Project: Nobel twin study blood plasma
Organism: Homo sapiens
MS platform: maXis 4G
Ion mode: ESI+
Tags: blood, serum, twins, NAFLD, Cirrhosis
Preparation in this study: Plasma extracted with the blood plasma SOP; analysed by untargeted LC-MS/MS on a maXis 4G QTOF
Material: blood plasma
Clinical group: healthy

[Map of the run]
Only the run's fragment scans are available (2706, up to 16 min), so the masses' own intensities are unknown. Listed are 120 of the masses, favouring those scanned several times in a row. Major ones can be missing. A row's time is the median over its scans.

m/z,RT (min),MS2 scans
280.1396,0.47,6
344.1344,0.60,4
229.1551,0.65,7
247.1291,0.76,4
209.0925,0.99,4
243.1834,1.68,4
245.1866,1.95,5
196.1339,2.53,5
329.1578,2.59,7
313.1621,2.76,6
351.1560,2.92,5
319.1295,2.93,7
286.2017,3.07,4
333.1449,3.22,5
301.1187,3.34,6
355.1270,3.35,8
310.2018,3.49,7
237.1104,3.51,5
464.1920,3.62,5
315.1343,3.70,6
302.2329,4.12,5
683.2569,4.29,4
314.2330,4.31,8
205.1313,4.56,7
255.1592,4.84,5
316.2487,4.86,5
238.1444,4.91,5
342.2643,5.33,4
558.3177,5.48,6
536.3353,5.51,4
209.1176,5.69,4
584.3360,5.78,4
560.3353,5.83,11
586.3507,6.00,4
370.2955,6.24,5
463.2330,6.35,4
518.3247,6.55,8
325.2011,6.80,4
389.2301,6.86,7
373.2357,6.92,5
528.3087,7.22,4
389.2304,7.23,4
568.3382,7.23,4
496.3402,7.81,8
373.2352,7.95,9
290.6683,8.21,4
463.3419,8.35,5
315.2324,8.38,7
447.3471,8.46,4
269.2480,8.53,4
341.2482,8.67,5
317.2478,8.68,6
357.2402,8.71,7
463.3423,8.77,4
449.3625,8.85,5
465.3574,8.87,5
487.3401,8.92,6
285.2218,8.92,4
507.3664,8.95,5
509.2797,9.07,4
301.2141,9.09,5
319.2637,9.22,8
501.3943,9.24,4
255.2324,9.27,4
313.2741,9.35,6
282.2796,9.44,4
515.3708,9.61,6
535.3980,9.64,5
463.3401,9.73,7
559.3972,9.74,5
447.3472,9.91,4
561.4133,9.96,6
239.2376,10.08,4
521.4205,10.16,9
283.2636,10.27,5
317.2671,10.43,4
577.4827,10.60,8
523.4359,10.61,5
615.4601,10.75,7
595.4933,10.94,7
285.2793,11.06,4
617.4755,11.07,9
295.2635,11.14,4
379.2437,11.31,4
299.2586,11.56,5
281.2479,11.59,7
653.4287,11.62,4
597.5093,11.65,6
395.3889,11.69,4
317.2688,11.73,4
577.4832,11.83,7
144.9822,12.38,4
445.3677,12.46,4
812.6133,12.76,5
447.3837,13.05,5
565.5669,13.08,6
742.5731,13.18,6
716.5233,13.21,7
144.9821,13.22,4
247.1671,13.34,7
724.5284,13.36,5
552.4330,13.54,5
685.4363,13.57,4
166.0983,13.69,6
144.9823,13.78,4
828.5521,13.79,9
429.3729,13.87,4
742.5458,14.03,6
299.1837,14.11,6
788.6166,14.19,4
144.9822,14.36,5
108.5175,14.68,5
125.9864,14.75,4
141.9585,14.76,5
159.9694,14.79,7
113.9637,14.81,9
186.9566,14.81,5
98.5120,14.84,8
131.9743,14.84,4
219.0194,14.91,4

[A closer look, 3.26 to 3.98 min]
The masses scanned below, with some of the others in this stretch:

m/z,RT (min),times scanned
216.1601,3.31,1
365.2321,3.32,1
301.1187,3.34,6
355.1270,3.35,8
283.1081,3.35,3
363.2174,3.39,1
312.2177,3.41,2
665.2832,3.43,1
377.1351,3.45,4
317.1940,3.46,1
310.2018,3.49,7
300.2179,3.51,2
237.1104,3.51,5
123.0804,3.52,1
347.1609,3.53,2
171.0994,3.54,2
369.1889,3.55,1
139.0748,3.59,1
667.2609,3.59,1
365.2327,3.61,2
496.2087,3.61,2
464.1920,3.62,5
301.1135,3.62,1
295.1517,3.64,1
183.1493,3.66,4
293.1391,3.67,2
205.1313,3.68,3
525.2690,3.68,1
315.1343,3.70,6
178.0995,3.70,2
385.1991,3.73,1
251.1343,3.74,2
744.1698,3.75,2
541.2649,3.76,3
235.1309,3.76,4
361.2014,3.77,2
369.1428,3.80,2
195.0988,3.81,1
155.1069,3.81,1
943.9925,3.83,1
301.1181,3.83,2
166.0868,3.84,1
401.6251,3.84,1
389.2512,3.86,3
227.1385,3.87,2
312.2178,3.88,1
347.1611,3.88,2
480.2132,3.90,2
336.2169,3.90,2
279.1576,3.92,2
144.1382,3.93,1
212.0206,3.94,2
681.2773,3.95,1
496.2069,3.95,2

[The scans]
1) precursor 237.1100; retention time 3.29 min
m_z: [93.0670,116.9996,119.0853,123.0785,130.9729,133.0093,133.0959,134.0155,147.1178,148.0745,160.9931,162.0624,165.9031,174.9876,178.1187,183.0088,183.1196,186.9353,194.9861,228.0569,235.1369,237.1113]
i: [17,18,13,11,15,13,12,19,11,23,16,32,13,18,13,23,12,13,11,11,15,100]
Best ion formula, uncertain: C11H18NaO4+. A better scan would help confirm this. Some main peaks are unassigned, so the spectrum may be mixed.

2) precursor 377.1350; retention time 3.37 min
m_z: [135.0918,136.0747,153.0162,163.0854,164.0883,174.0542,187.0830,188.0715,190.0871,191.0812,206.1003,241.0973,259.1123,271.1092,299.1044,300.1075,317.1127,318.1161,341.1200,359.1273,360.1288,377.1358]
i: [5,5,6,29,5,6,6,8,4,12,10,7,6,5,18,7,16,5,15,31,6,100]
Mass differences fit C2H4O2 to 317.1127, C8H13NO5 to 174.0542. Small ions: 135.0918 C8H11N2+.

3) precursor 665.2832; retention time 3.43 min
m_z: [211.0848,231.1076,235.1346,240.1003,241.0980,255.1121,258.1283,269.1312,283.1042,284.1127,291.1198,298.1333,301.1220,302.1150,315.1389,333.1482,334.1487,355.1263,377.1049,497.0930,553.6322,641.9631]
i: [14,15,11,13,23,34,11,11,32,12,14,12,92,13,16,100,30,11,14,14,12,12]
Best ion formula, uncertain: C34H41N4O10+. A better scan would help confirm this. (p = 0.86).
Peaks: 211.0848: C10H13NO4+• | 241.0980: C14H13N2O2+ | 255.1121: C15H15N2O2+ | 258.1283: C19H16N+ | 283.1042: C11H15N4O5+ | 284.1127: C13H18NO6+ | 291.1198: C11H19N2O7+ | 298.1333: C20H16N3+ | 301.1220: C21H17O2+ | 333.1482: C22H21O3+ | 497.0930: C22H17N4O10+

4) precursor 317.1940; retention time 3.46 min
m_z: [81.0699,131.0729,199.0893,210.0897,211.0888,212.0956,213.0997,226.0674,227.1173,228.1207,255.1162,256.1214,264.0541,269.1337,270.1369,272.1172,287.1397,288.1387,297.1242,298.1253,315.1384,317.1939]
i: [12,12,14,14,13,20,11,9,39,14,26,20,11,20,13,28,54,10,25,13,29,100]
Small ions: 81.0699 C6H9+.

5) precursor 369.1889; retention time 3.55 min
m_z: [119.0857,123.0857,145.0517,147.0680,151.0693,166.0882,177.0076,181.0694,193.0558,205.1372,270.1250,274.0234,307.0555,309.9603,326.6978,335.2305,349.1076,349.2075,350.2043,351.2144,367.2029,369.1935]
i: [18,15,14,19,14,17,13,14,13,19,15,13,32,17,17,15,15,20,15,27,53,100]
Small ions: 119.0857 C9H11+.

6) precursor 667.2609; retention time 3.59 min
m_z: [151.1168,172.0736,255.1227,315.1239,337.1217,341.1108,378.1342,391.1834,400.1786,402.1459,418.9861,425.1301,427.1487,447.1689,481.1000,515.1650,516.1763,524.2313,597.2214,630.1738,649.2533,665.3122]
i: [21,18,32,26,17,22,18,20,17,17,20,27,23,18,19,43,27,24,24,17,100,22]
Formula candidates: C33H39N4O11+, score 0.16.

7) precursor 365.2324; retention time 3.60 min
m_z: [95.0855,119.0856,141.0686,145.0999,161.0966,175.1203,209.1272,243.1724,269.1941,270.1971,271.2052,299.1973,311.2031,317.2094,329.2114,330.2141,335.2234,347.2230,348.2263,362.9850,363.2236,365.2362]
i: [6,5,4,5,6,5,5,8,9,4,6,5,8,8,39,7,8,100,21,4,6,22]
[M+H]+ of C21H32O5; best candidate, uncertain: Tetrahydrocortisone, CC12CCC(O)CC1CCC1C2C(=O)CC2(C)C1CCC2(O)C(=O)CO. (p = 0.58). Class: Steroids and steroid derivatives.
Candidates for C21H32O5 [M+H]+, with the chance of each: 0.58 Tetrahydrocortisone, CC12CCC(O)CC1CCC1C2C(=O)CC2(C)C1CCC2(O)C(=O)CO | 0.03 CC12CCC(=O)CC1CCC1C2C(=O)CC2(C)C1CCC2(O)C(O)CO | 0.03 CC12CCC(=O)CC1CCC1C2CCC2(C)C(O)(C(=O)CO)CCC12O | 0.36 something else
Peaks: 95.0855: C7H11+ | 119.0856: C9H11+ | 161.0966: C11H13O+ | 271.2052: C19H27O+ loss of C2H6O4 | 329.2114: C21H29O3+ loss of 2 H2O | 335.2234: C20H31O4+ loss of CH2O | 347.2230: C21H31O4+ loss of H2O | 365.2362: C21H33O5+ precursor

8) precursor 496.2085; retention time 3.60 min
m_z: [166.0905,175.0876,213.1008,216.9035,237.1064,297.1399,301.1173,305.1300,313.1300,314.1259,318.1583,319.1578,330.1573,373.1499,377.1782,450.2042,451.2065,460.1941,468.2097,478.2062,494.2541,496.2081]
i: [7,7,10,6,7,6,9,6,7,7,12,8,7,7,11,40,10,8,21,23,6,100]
Best ion formula, uncertain: C26H30N3O7+.

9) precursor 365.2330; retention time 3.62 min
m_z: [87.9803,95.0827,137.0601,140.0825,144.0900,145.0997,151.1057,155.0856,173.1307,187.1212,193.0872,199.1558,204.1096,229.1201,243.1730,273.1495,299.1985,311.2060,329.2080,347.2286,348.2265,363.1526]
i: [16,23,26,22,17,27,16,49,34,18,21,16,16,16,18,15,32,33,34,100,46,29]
Best ion formula, uncertain: C21H33O5+.

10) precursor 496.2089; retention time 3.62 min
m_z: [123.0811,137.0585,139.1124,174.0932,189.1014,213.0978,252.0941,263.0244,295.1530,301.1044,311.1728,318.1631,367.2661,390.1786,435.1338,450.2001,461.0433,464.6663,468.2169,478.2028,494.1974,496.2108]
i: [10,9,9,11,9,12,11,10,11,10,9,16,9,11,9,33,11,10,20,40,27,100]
Best ion formula, uncertain: C26H30N3O7+. A better scan would help confirm this.

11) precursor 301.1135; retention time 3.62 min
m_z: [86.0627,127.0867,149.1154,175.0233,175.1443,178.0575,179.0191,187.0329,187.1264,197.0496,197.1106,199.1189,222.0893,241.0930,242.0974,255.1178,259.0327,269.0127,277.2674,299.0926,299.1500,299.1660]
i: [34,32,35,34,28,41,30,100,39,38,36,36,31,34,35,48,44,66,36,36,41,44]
Mass differences fit C2H4O2 to 241.0930. Small ions: 127.0867 C6H11N2O+.

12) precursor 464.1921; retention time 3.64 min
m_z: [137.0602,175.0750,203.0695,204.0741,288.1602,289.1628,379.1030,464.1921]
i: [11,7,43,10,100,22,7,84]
C23H30NO9+; most likely C23H29NO9 as [M+H]+. No structure assigned. (p = 0.92). Class: Organooxygen compounds.
Candidates for C23H29NO9 [M+H]+, with the chance of each: 0.20 COc1cc(C=CC=CC(=O)N2CCCCC2)ccc1OC1OC(C(=O)O)C(O)C(O)C1O (in silico) | 0.80 something else
Peaks: 137.0602: C8H9O2+ | 175.0750: C11H11O2+ | 288.1602: C17H22NO3+ | 379.1030: C18H19O9+ loss of C5H11N | 464.1921: C23H30NO9+ precursor

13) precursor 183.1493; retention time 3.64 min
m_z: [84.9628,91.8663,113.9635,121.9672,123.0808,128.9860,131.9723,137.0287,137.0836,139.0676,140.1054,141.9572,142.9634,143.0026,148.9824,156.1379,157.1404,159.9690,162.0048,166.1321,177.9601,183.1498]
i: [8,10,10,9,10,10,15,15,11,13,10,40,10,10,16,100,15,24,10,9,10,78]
Best ion formula, uncertain: C10H19N2O+.

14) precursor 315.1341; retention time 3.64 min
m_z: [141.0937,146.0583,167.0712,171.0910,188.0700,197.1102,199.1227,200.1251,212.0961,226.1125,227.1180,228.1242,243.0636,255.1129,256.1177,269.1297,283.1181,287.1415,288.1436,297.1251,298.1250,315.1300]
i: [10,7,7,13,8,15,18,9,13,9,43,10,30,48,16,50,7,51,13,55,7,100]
Mass differences fit CH2O2 to 269.1297, C2H4O2 to 255.1129.

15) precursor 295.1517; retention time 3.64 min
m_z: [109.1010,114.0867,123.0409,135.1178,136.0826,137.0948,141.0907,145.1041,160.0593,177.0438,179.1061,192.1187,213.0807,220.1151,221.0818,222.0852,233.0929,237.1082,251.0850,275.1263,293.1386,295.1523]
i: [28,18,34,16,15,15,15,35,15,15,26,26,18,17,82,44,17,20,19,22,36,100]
Small ions: 109.1010 C8H13+.

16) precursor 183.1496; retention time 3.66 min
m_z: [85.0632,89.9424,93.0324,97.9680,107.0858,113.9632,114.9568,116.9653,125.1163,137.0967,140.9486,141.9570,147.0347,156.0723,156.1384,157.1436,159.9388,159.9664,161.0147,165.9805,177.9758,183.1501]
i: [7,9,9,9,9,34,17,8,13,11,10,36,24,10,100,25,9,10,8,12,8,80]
Best ion formula, uncertain: C10H19N2O+.

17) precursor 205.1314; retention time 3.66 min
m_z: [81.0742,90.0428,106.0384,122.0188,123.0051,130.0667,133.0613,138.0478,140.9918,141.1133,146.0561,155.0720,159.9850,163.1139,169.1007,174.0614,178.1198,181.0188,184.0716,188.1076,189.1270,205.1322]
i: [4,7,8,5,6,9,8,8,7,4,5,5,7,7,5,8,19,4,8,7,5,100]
Mass differences fit HCN to 178.1198. Small ions: 141.1133 C6H13N4+.

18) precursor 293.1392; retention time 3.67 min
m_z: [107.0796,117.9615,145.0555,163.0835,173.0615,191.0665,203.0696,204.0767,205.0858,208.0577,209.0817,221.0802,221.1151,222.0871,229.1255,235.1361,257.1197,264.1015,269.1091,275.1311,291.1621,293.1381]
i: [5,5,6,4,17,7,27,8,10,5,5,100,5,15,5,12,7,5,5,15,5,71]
Formula candidates: C16H21O5+, score 0.83. The first would be C16H20O5 as [M+H]+. Assuming C16H21O5+: fragments: 221.0802 C12H13O4+, 209.0817 C11H13O4+, 205.0858 C12H13O3+, 203.0696 C12H11O3+.

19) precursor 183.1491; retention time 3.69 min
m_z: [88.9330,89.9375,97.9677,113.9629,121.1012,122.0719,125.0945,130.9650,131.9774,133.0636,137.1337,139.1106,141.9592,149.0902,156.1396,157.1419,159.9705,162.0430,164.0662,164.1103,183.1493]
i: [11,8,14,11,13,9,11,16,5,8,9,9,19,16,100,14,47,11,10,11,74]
Ion formula C10H19N2O+; adduct and structure open. A better scan would help confirm this. Some main peaks are unassigned, so the spectrum may be mixed.

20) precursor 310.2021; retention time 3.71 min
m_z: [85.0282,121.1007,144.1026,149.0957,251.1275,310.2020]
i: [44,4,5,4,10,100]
[M+H]+ of CAR 10:3, C17H27NO4 (rule-based lipid annotation). The chain is known only by its carbons and double bonds.
Peaks: 85.0282: C4H5O2+ | 121.1007: C9H13+ | 144.1026: C7H14NO2+ | 149.0957: C10H13O+ | 251.1275: C14H19O4+ loss of C3H9N | 310.2020: C17H28NO4+ precursor

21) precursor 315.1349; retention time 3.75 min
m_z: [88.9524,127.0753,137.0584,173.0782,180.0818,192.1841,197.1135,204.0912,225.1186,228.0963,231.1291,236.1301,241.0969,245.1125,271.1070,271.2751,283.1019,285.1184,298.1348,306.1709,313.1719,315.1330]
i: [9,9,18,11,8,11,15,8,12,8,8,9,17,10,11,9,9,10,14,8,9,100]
Best ion formula, uncertain: C17H19N2O4+. A better scan would help confirm this.

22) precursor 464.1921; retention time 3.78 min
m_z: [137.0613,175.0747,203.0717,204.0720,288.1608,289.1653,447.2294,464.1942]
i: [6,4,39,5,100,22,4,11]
Best ion formula, uncertain: C23H30NO9+. A better scan would help confirm this. (p = 0.85).
Peaks: 175.0747: C11H11O2+ | 288.1608: C17H22NO3+ | 464.1942: C23H30NO9+ precursor

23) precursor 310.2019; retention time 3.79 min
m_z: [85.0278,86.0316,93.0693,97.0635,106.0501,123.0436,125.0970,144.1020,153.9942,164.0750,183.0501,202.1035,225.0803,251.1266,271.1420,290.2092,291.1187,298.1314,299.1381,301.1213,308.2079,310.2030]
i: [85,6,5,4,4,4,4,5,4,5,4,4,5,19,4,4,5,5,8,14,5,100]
acylcarnitine; CAR 10:3; C17H27NO4; [M+H]+. The chain is known only by its carbons and double bonds.
Peaks: 85.0278: C4H5O2+ | 93.0693: C7H9+ | 106.0501: C3H8NO3+ | 123.0436: C7H7O2+ | 125.0970: C8H13O+ | 144.1020: C7H14NO2+ | 310.2030: C17H28NO4+ precursor

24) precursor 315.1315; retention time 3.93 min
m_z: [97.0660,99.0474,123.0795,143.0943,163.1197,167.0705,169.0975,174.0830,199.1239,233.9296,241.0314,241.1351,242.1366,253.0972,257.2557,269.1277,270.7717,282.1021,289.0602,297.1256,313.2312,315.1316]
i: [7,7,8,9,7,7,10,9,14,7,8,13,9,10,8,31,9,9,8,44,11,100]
Small ions: 169.0975 C8H13N2O2+.

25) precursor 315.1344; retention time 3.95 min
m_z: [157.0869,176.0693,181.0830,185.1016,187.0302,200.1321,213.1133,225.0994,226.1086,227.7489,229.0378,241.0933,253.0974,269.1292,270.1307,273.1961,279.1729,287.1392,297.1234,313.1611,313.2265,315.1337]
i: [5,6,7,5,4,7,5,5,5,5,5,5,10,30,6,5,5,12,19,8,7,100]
C17H19N2O4+; most likely C17H18N2O4 as [M+H]+. No structure assigned.

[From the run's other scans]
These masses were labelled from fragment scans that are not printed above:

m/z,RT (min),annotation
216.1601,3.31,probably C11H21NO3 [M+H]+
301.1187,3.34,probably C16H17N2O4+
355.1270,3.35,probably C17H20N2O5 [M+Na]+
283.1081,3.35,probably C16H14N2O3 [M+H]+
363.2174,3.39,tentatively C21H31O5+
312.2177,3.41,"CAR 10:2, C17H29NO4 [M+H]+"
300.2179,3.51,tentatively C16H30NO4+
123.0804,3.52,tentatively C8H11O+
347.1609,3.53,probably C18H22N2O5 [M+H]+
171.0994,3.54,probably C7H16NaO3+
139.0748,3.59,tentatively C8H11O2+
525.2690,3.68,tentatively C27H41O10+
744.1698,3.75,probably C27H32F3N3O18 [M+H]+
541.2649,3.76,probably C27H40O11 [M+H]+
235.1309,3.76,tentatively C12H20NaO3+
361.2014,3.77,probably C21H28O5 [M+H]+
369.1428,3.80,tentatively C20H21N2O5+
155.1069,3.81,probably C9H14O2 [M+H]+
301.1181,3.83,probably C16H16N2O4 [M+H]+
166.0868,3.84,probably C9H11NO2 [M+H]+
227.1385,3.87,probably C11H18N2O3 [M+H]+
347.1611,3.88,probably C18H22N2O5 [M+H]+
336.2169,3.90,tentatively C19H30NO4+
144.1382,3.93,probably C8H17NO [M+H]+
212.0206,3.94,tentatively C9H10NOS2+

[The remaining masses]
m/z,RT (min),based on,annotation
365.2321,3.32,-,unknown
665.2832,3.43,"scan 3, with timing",probably [2M+H]+ of the molecule that gives 355.1270 (C17H20N2O5)
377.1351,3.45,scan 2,unknown
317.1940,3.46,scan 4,unknown
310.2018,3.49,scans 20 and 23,"CAR 10:3, C17H27NO4 [M+H]+"
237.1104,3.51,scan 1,tentatively C11H18NaO4+ (the spectrum may be mixed)
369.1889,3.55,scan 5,unknown
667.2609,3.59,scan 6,unknown
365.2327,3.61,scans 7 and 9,"tentatively Tetrahydrocortisone, C21H32O5 [M+H]+"
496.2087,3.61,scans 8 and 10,tentatively C26H30N3O7+
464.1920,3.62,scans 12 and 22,probably C23H29NO9 [M+H]+
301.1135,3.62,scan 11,unknown
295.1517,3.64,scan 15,unknown
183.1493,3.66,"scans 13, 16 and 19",tentatively C10H19N2O+
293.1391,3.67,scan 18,unknown
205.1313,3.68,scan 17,unknown
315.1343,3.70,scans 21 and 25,probably C17H18N2O4 [M+H]+
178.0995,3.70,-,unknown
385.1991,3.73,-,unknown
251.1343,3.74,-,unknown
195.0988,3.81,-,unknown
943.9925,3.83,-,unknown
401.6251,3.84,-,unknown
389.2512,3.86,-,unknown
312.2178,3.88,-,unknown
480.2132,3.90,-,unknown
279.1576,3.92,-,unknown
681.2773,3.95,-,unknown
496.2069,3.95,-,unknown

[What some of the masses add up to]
- At 3.35 min, 2 masses probably come from one molecule, C17H20N2O5: 355.1270 [M+Na]+ and 665.2832 [2M+H]+.